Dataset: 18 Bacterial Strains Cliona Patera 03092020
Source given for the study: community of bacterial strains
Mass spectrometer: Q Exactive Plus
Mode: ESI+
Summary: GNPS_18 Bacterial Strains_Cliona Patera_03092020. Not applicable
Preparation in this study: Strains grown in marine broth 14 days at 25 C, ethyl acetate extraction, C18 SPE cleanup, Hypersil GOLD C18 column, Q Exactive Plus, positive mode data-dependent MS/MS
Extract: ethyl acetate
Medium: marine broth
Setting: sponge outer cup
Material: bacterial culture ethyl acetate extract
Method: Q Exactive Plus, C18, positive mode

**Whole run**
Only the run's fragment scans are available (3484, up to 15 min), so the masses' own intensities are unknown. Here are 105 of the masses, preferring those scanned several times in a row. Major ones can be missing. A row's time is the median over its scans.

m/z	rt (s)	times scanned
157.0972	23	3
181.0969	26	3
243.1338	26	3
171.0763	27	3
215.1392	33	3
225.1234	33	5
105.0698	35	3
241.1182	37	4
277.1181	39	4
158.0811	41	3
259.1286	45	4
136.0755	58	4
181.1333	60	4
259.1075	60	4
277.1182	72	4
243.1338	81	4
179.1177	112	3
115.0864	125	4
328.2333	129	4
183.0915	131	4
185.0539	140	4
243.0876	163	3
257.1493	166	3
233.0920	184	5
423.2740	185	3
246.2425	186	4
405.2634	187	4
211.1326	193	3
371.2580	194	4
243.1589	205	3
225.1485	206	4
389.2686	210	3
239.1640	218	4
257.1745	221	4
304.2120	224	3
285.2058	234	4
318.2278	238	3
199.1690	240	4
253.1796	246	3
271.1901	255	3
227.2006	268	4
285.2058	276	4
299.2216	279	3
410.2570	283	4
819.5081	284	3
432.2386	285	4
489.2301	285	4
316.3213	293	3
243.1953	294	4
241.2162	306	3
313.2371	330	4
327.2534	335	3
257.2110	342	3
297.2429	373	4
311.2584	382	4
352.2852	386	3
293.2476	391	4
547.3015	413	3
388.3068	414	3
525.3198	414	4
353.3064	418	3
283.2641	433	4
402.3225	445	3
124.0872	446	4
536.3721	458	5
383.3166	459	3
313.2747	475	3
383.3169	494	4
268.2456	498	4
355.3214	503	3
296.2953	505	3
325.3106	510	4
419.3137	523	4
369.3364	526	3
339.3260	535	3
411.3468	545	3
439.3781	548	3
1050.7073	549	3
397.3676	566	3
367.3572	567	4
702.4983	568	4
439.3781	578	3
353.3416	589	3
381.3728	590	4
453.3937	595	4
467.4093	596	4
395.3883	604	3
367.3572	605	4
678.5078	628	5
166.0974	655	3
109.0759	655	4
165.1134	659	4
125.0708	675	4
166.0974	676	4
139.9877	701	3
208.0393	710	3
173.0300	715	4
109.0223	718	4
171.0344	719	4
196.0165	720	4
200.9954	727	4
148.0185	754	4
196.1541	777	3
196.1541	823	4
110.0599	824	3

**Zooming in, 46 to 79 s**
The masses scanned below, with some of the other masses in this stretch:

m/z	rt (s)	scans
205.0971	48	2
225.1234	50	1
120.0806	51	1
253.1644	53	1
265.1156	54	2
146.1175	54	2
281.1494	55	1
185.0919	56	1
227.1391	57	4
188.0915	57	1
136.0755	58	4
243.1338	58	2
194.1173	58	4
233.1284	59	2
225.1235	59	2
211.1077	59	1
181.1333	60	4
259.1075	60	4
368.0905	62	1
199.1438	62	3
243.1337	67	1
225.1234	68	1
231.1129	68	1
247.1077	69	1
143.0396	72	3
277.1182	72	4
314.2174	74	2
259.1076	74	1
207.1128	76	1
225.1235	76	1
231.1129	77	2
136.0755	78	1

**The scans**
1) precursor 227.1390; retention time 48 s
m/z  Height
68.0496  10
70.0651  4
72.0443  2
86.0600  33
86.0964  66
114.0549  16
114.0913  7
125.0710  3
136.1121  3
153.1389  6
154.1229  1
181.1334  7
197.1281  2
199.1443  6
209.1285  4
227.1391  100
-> Ion C11H19N2O3+, likely [M+H]+ of C11H18N2O3; structure open. Class: Carboxylic acids and derivatives.
Candidates for C11H18N2O3 [M+H]+, with the chance of each:
- 0.27 CC(C)CC1NC(=O)C2C(O)CCN2C1=O
- 0.12 cyclo(L-Leu-L-4-Hyp), CC(C)CC1NC(=O)C2CC(O)CN2C1=O
- 0.09 cyclo(2-Hydroxy-Pro-Leu), CC(C)CC1NC(=O)C2(O)CCCN2C1=O
- 0.06 CCC(C)C1NC(=O)C2C(O)CCN2C1=O
- 0.06 CC(C)CC1N=C(O)C2CCC(O)N2C1=O
- 0.40 other
Peaks:
- 68.0496 = C4H6N+
- 70.0651 = C4H8N+
- 86.0600 = C4H8NO+
- 86.0964 = C5H12N+
- 114.0549 = C5H8NO2+
- 114.0913 = C6H12NO+
- 125.0710 = C6H9N2O+
- 136.1121 = C9H14N+ (loss of C2H5NO3)
- 153.1389 = C9H17N2+ (loss of C2H2O3)
- 181.1334 = C10H17N2O+ (loss of CH2O2)
- 199.1443 = C10H19N2O2+ (loss of CO)
- 209.1285 = C11H17N2O2+ (loss of H2O)
- 227.1391 = precursor

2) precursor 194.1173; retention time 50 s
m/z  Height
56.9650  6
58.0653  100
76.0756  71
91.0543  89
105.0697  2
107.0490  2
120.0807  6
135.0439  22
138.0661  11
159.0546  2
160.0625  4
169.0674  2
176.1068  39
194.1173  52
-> Ion C11H16NO2+, likely [M+H]+ of C11H15NO2; structure open. Class: Benzene and substituted derivatives.
Peaks:
- 58.0653 = C3H8N+
- 76.0756 = C3H10NO+
- 91.0543 = C7H7+
- 120.0807 = C8H10N+ (loss of C3H6O2)
- 135.0439 = C8H7O2+ (loss of C3H9N)
- 176.1068 = C11H14NO+ (loss of H2O)
- 194.1173 = precursor

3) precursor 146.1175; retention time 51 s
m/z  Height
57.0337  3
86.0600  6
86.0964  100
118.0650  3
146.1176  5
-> The ion is C7H16NO2+. Class: Carboxylic acids and derivatives.
Peaks:
- 86.0600 = C4H8NO+ (loss of C3H8O)
- 86.0964 = C5H12N+ (loss of C2H4O2)
- 146.1176 = precursor

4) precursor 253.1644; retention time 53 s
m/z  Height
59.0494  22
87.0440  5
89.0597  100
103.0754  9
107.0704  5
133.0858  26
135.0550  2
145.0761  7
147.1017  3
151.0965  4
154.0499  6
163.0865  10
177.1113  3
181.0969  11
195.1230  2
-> Ion C11H25O6+, likely [M+H]+ of C11H24O6; structure open. Class: Organooxygen compounds.
Candidates for C11H24O6 [M+H]+, with the chance of each:
- 0.11 CC(CO)OCCOCCOCCOCCO (in silico)
- 0.89 other
Peaks:
- 59.0494 = C3H7O+
- 87.0440 = C4H7O2+
- 89.0597 = C4H9O2+
- 103.0754 = C5H11O2+
- 107.0704 = C4H11O3+
- 133.0858 = C6H13O3+
- 151.0965 = C6H15O4+

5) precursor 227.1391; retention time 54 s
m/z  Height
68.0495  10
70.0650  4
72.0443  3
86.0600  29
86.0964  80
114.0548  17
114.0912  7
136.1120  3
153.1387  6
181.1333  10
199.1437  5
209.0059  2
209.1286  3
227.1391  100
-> C11H18N2O3, seen as [M+H]+. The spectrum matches cyclo(L-Leu-L-4-Hyp), CC(C)CC1NC(=O)C2CC(O)CN2C1=O (MSI level 2). A positional isomer or stereoisomer could give the same spectrum. Belongs to Organic acids and derivatives > Carboxylic acids and derivatives.
Peaks:
- 68.0495 = C4H6N+
- 86.0600 = C4H8NO+
- 86.0964 = C5H12N+
- 114.0548 = C5H8NO2+
- 114.0912 = C6H12NO+
- 136.1120 = C9H14N+ (loss of C2H5NO3)
- 153.1387 = C9H17N2+ (loss of C2H2O3)
- 181.1333 = C10H17N2O+ (loss of CH2O2)
- 199.1437 = C10H19N2O2+ (loss of CO)
- 227.1391 = precursor

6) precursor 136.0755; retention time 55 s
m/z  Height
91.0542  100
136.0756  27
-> The ion is C8H10NO+. Possibly formed in the source.
Peaks:
- 91.0542 = C7H7+ (loss of CH3NO)
- 136.0756 = precursor

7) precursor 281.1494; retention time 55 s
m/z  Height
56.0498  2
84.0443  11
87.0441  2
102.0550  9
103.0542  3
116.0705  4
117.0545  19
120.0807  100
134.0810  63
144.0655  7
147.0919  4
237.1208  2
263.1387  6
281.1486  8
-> Ion C14H21N2O4+, likely [M+H]+ of C14H20N2O4; structure open. Class: Carboxylic acids and derivatives.
Candidates for C14H20N2O4 [M+H]+, with the chance of each:
- 0.21 COC(=O)C(NC(=O)C(N)Cc1ccccc1)C(C)O (in silico)
- 0.79 other
Peaks:
- 84.0443 = C4H6NO+
- 102.0550 = C4H8NO2+
- 116.0705 = C5H10NO2+
- 117.0545 = C5H9O3+
- 120.0807 = C8H10N+
- 134.0810 = C5H12NO3+
- 144.0655 = C6H10NO3+
- 263.1387 = C14H19N2O3+ (loss of H2O)
- 281.1486 = precursor

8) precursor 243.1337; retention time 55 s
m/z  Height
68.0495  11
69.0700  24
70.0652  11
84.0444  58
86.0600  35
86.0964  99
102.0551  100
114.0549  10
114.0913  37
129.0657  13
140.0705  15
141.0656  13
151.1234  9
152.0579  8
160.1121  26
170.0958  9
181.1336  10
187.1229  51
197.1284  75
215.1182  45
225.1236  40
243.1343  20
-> Ion formula probably C11H19N2O4+.
Candidates for C11H18N2O4 [M+H]+, with the chance of each:
- 0.05 Actinozine A, CC(C)CC1NC(=O)C2(OO)CCCN2C1=O
- 0.05 Matsudipeptide B, CCC(C)C1NC(=O)C2(OO)CCCN2C1=O
- 0.90 other
Peaks:
- 68.0495 = C4H6N+
- 69.0700 = C5H9+
- 70.0652 = C4H8N+
- 84.0444 = C4H6NO+
- 86.0600 = C4H8NO+
- 86.0964 = C5H12N+
- 102.0551 = C4H8NO2+
- 114.0549 = C5H8NO2+
- 114.0913 = C6H12NO+
- 129.0657 = C5H9N2O2+
- 140.0705 = C7H10NO2+
- 141.0656 = C6H9N2O2+
- 151.1234 = C9H15N2+ (loss of C2H4O4)
- 181.1336 = C10H17N2O+ (loss of CH2O3)
- 197.1284 = C10H17N2O2+ (loss of CH2O2)
- 225.1236 = C11H17N2O3+ (loss of H2O)
- 243.1343 = precursor

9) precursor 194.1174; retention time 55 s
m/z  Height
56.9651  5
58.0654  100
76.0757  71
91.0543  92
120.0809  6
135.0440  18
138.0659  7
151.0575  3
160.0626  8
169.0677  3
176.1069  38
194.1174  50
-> Ion C11H16NO2+, likely [M+H]+ of C11H15NO2; structure open. Class: Benzene and substituted derivatives.
Peaks:
- 58.0654 = C3H8N+
- 76.0757 = C3H10NO+
- 91.0543 = C7H7+
- 120.0809 = C8H10N+ (loss of C3H6O2)
- 135.0440 = C8H7O2+ (loss of C3H9N)
- 176.1069 = C11H14NO+ (loss of H2O)
- 194.1174 = precursor

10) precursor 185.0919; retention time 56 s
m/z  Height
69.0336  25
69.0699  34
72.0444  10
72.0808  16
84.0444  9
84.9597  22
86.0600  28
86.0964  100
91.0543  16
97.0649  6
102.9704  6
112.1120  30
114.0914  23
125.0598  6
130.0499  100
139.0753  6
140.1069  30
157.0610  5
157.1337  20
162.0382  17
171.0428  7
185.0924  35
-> Ion formula probably C8H13N2O3+.
Candidates for C8H12N2O3 [M+H]+, with the chance of each:
- 0.11 barbital, CCC1(CC)C(=O)NC(=O)NC1=O
- 0.89 other
Peaks:
- 69.0336 = C4H5O+
- 69.0699 = C5H9+
- 72.0444 = C3H6NO+
- 72.0808 = C4H10N+
- 84.0444 = C4H6NO+
- 86.0600 = C4H8NO+ (loss of C4H5NO2)
- 86.0964 = C5H12N+ (loss of C3HNO3)
- 91.0543 = C7H7+ (loss of CH6N2O3)
- 97.0649 = C6H9O+ (loss of C2H4N2O2)
- 114.0914 = C6H12NO+ (loss of C2HNO2)
- 125.0598 = C7H9O2+ (loss of CH4N2O)
- 130.0499 = C5H8NO3+ (loss of C3H5N)
- 157.0610 = C6H9N2O3+ (loss of C2H4)
- 185.0924 = precursor

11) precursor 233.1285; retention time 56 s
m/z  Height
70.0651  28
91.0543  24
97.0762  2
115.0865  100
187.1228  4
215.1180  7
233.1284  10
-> The ion is C13H17N2O2+. Class: Carboxylic acids and derivatives.
Peaks:
- 70.0651 = C4H8N+
- 91.0543 = C7H7+
- 115.0865 = C5H11N2O+
- 187.1228 = C12H15N2+ (loss of CH2O2)
- 215.1180 = C13H15N2O+ (loss of H2O)
- 233.1284 = precursor

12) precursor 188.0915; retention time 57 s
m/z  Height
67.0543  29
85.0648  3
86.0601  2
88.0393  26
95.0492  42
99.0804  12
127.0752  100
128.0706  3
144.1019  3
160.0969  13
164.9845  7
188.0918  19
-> The ion is C8H14NO4+.
Peaks:
- 67.0543 = C5H7+
- 88.0393 = C3H6NO2+
- 95.0492 = C6H7O+ (loss of C2H7NO3)
- 99.0804 = C6H11O+ (loss of C2H3NO3)
- 127.0752 = C7H11O2+ (loss of CH3NO2)
- 160.0969 = C7H14NO3+ (loss of CO)
- 188.0918 = precursor

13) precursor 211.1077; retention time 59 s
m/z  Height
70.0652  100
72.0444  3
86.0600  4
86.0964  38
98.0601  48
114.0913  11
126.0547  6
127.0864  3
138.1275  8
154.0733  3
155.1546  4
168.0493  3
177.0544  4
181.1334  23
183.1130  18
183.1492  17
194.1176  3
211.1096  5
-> Ion C10H15N2O3+, likely [M+H]+ of C10H14N2O3; structure open. Class: Carboxylic acids and derivatives.
Candidates for C10H14N2O3 [M+H]+, with the chance of each:
- 0.18 Cyclic-Pro-hyp, O=C1C2CC(O)CN2C(=O)C2CCCN12
- 0.82 other
Peaks:
- 70.0652 = C4H8N+
- 86.0600 = C4H8NO+
- 86.0964 = C5H12N+
- 98.0601 = C5H8NO+
- 114.0913 = C6H12NO+ (loss of C4H3NO2)
- 126.0547 = C6H8NO2+ (loss of C4H7NO)
- 183.1130 = C9H15N2O2+ (loss of CO)
- 211.1096 = precursor

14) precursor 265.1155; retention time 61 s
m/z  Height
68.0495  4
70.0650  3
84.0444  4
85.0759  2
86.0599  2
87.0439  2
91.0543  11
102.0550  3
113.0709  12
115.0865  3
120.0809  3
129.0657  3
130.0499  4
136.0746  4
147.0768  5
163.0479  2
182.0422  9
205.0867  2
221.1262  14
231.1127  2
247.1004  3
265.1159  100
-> Ion formula probably C11H18N2NaO4+.
Peaks:
- 68.0495 = C4H6N+
- 70.0650 = C4H8N+
- 84.0444 = C4H6NO+
- 85.0759 = C4H9N2+
- 86.0599 = C4H8NO+
- 87.0439 = C4H7O2+
- 91.0543 = C7H7+
- 102.0550 = C4H8NO2+
- 113.0709 = C5H9N2O+
- 115.0865 = C5H11N2O+
- 120.0809 = C8H10N+
- 129.0657 = C5H9N2O2+
- 130.0499 = C5H8NO3+
- 147.0768 = C5H11N2O3+
- 163.0479 = C6H8N2NaO2+
- 182.0422 = C6H9NNaO4+ (loss of C5H9N)
- 221.1262 = C10H18N2NaO2+ (loss of CO2)
- 265.1159 = precursor

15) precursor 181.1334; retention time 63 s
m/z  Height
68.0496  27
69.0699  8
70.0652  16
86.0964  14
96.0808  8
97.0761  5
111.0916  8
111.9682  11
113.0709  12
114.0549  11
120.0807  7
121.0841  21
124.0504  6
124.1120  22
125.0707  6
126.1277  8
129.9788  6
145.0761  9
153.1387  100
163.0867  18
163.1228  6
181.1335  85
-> Ion formula probably C10H17N2O+.
Peaks:
- 68.0496 = C4H6N+
- 69.0699 = C5H9+
- 70.0652 = C4H8N+
- 86.0964 = C5H12N+ (loss of C5H5NO)
- 96.0808 = C6H10N+ (loss of C4H7NO)
- 97.0761 = C5H9N2+ (loss of C5H8O)
- 111.0916 = C6H11N2+ (loss of C4H6O)
- 113.0709 = C5H9N2O+ (loss of C5H8)
- 120.0807 = C8H10N+ (loss of C2H7NO)
- 124.1120 = C8H14N+ (loss of C2H3NO)
- 125.0707 = C6H9N2O+ (loss of C4H8)
- 126.1277 = C8H16N+ (loss of C2HNO)
- 153.1387 = C9H17N2+ (loss of CO)
- 163.1228 = C10H15N2+ (loss of H2O)
- 181.1335 = precursor

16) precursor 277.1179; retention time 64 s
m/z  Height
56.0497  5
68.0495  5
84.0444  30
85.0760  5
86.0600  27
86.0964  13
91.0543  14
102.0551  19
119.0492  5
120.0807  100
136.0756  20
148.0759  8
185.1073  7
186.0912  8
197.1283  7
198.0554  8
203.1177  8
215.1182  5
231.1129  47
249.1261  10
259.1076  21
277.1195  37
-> Ion C14H17N2O4+, likely [M+H]+ of C14H16N2O4; structure open. Class: Carboxylic acids and derivatives.
Peaks:
- 56.0497 = C3H6N+
- 68.0495 = C4H6N+
- 84.0444 = C4H6NO+
- 85.0760 = C4H9N2+
- 86.0600 = C4H8NO+
- 86.0964 = C5H12N+
- 91.0543 = C7H7+
- 102.0551 = C4H8NO2+
- 119.0492 = C8H7O+
- 120.0807 = C8H10N+
- 136.0756 = C8H10NO+
- 148.0759 = C9H10NO+
- 185.1073 = C12H13N2+ (loss of C2H4O4)
- 186.0912 = C12H12NO+ (loss of C2H5NO3)
- 198.0554 = C12H8NO2+
- 203.1177 = C12H15N2O+ (loss of C2H2O3)
- 215.1182 = C13H15N2O+ (loss of CH2O3)
- 231.1129 = C13H15N2O2+ (loss of CH2O2)
- 259.1076 = C14H15N2O3+ (loss of H2O)
- 277.1195 = precursor

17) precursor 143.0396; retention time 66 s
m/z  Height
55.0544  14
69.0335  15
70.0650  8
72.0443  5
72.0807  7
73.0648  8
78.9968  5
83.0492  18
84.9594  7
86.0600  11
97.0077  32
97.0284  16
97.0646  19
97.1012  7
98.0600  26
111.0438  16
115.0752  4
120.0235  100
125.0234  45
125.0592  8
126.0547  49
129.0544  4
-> Small ions: 83.0492 C5H7O+, 72.0443 C3H6NO+, 70.0650 C4H8N+, 69.0335 C4H5O+. No confident formula. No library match.

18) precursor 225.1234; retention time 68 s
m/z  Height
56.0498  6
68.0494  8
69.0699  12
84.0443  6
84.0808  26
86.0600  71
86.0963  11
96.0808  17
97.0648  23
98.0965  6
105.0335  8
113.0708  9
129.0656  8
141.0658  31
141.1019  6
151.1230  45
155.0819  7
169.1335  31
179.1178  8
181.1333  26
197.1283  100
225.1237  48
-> Ion C11H17N2O3+, likely [M+H]+ of C11H16N2O3; structure open. Class: Carboxylic acids and derivatives.
Candidates for C11H16N2O3 [M+H]+, with the chance of each:
- 0.16 CC(C)C=C1NC(=O)C2CC(O)CN2C1=O (in silico)
- 0.84 other
Peaks:
- 56.0498 = C3H6N+
- 68.0494 = C4H6N+
- 69.0699 = C5H9+
- 84.0443 = C4H6NO+
- 84.0808 = C5H10N+
- 86.0600 = C4H8NO+
- 86.0963 = C5H12N+
- 96.0808 = C6H10N+
- 97.0648 = C6H9O+
- 98.0965 = C6H12N+
- 105.0335 = C7H5O+
- 113.0708 = C5H9N2O+
- 129.0656 = C5H9N2O2+ (loss of C6H8O)
- 141.0658 = C6H9N2O2+ (loss of C5H8O)
- 141.1019 = C7H13N2O+ (loss of C4H4O2)
- 151.1230 = C9H15N2+ (loss of C2H2O3)
- 155.0819 = C7H11N2O2+ (loss of C4H6O)
- 169.1335 = C9H17N2O+ (loss of C2O2)
- 179.1178 = C10H15N2O+ (loss of CH2O2)
- 181.1333 = C10H17N2O+ (loss of CO2)
- 197.1283 = C10H17N2O2+ (loss of CO)
- 225.1237 = precursor

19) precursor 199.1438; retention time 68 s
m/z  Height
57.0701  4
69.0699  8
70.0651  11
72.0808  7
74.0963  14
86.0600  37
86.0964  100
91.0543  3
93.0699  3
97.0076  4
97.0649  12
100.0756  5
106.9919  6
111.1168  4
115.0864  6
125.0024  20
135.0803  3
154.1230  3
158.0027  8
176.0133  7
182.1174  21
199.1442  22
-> Ion formula probably C10H19N2O2+. Possibly formed in the source.
Peaks:
- 69.0699 = C5H9+
- 70.0651 = C4H8N+
- 72.0808 = C4H10N+
- 74.0963 = C4H12N+
- 86.0600 = C4H8NO+
- 86.0964 = C5H12N+
- 97.0649 = C6H9O+
- 100.0756 = C5H10NO+ (loss of C5H9NO)
- 111.1168 = C8H15+ (loss of C2H4N2O2)
- 115.0864 = C5H11N2O+ (loss of C5H8O)
- 182.1174 = C10H16NO2+ (loss of NH3)
- 199.1442 = precursor

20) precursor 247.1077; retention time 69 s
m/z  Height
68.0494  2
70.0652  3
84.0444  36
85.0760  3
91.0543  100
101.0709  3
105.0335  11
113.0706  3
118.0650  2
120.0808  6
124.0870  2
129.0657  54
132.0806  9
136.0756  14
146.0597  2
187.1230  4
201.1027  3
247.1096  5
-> Antineoplaston A10, C13H14N2O3, [M+H]+, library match (level 2). SMILES O=C1CCC(NC(=O)Cc2ccccc2)C(=O)N1 Stereochemistry is not determined. Compound class: Organic acids and derivatives > Carboxylic acids and derivatives.
Peaks:
- 84.0444 = C4H6NO+
- 91.0543 = C7H7+ benzyl/tropylium
- 101.0709 = C4H9N2O+
- 129.0657 = C5H9N2O2+
- 136.0756 = C8H10NO+
- 247.1096 = precursor

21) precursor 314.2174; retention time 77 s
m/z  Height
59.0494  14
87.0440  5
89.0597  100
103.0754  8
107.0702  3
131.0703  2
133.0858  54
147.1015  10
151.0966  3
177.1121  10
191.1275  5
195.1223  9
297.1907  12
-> Ion C13H32NO7+, likely [M+NH4]+ of C13H28O7; structure open. Class: Organooxygen compounds.
Peaks:
- 59.0494 = C3H7O+
- 87.0440 = C4H7O2+
- 89.0597 = C4H9O2+
- 103.0754 = C5H11O2+
- 133.0858 = C6H13O3+
- 147.1015 = C7H15O3+
- 195.1223 = C8H19O5+
- 297.1907 = C13H29O7+ (loss of NH3)

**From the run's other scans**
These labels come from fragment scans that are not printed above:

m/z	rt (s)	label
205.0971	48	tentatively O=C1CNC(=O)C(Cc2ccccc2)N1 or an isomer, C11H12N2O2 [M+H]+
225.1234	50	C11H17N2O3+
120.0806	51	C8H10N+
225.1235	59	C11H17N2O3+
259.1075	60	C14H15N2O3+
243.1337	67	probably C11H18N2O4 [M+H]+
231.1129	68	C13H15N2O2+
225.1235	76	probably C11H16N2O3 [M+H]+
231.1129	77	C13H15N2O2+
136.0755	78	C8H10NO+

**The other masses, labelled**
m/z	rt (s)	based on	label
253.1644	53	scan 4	probably C11H24O6 [M+H]+
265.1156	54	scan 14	tentatively C11H18N2NaO4+
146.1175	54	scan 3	C7H16NO2+
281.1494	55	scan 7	probably C14H20N2O4 [M+H]+
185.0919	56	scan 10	tentatively C8H13N2O3+
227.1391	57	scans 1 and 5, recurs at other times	putatively cyclo(L-Leu-L-4-Hyp) or an isomer, C11H18N2O3 [M+H]+ (perhaps background, or a peak's tail)
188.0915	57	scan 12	C8H14NO4+
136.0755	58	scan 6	C8H10NO+
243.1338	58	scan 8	tentatively C11H19N2O4+
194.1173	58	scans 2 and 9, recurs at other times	probably C11H15NO2 [M+H]+ (perhaps background, or a peak's tail)
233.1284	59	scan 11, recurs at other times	C13H17N2O2+ (perhaps background, or a peak's tail)
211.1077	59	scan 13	probably C10H14N2O3 [M+H]+
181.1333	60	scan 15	tentatively C10H17N2O+
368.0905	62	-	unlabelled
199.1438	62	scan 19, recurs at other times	tentatively C10H19N2O2+ (perhaps background, or a peak's tail)
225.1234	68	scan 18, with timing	probably [M+H-H2O]+ of the molecule that gives 243.1337 (C11H18N2O4)
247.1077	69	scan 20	putatively Antineoplaston A10, C13H14N2O3 [M+H]+
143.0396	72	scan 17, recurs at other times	unlabelled (perhaps background, or a peak's tail)
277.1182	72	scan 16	probably C14H16N2O4 [M+H]+
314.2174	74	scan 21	probably C13H28O7 [M+NH4]+
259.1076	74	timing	probably [M+H-H2O]+ of the molecule that gives 277.1182 (C14H16N2O4)
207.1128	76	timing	probably [M+H-H2O]+ of the molecule that gives 225.1235 (C11H16N2O3)

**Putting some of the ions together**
- At 67 s, 2 masses probably come from one molecule, C11H18N2O4: 243.1337 [M+H]+ and 225.1234 [M+H-H2O]+.
- At 72 s, 2 masses probably come from one molecule, C14H16N2O4: 277.1182 [M+H]+ and 259.1076 [M+H-H2O]+.
- At 76 s, 2 masses probably come from one molecule, C11H16N2O3: 225.1235 [M+H]+ and 207.1128 [M+H-H2O]+.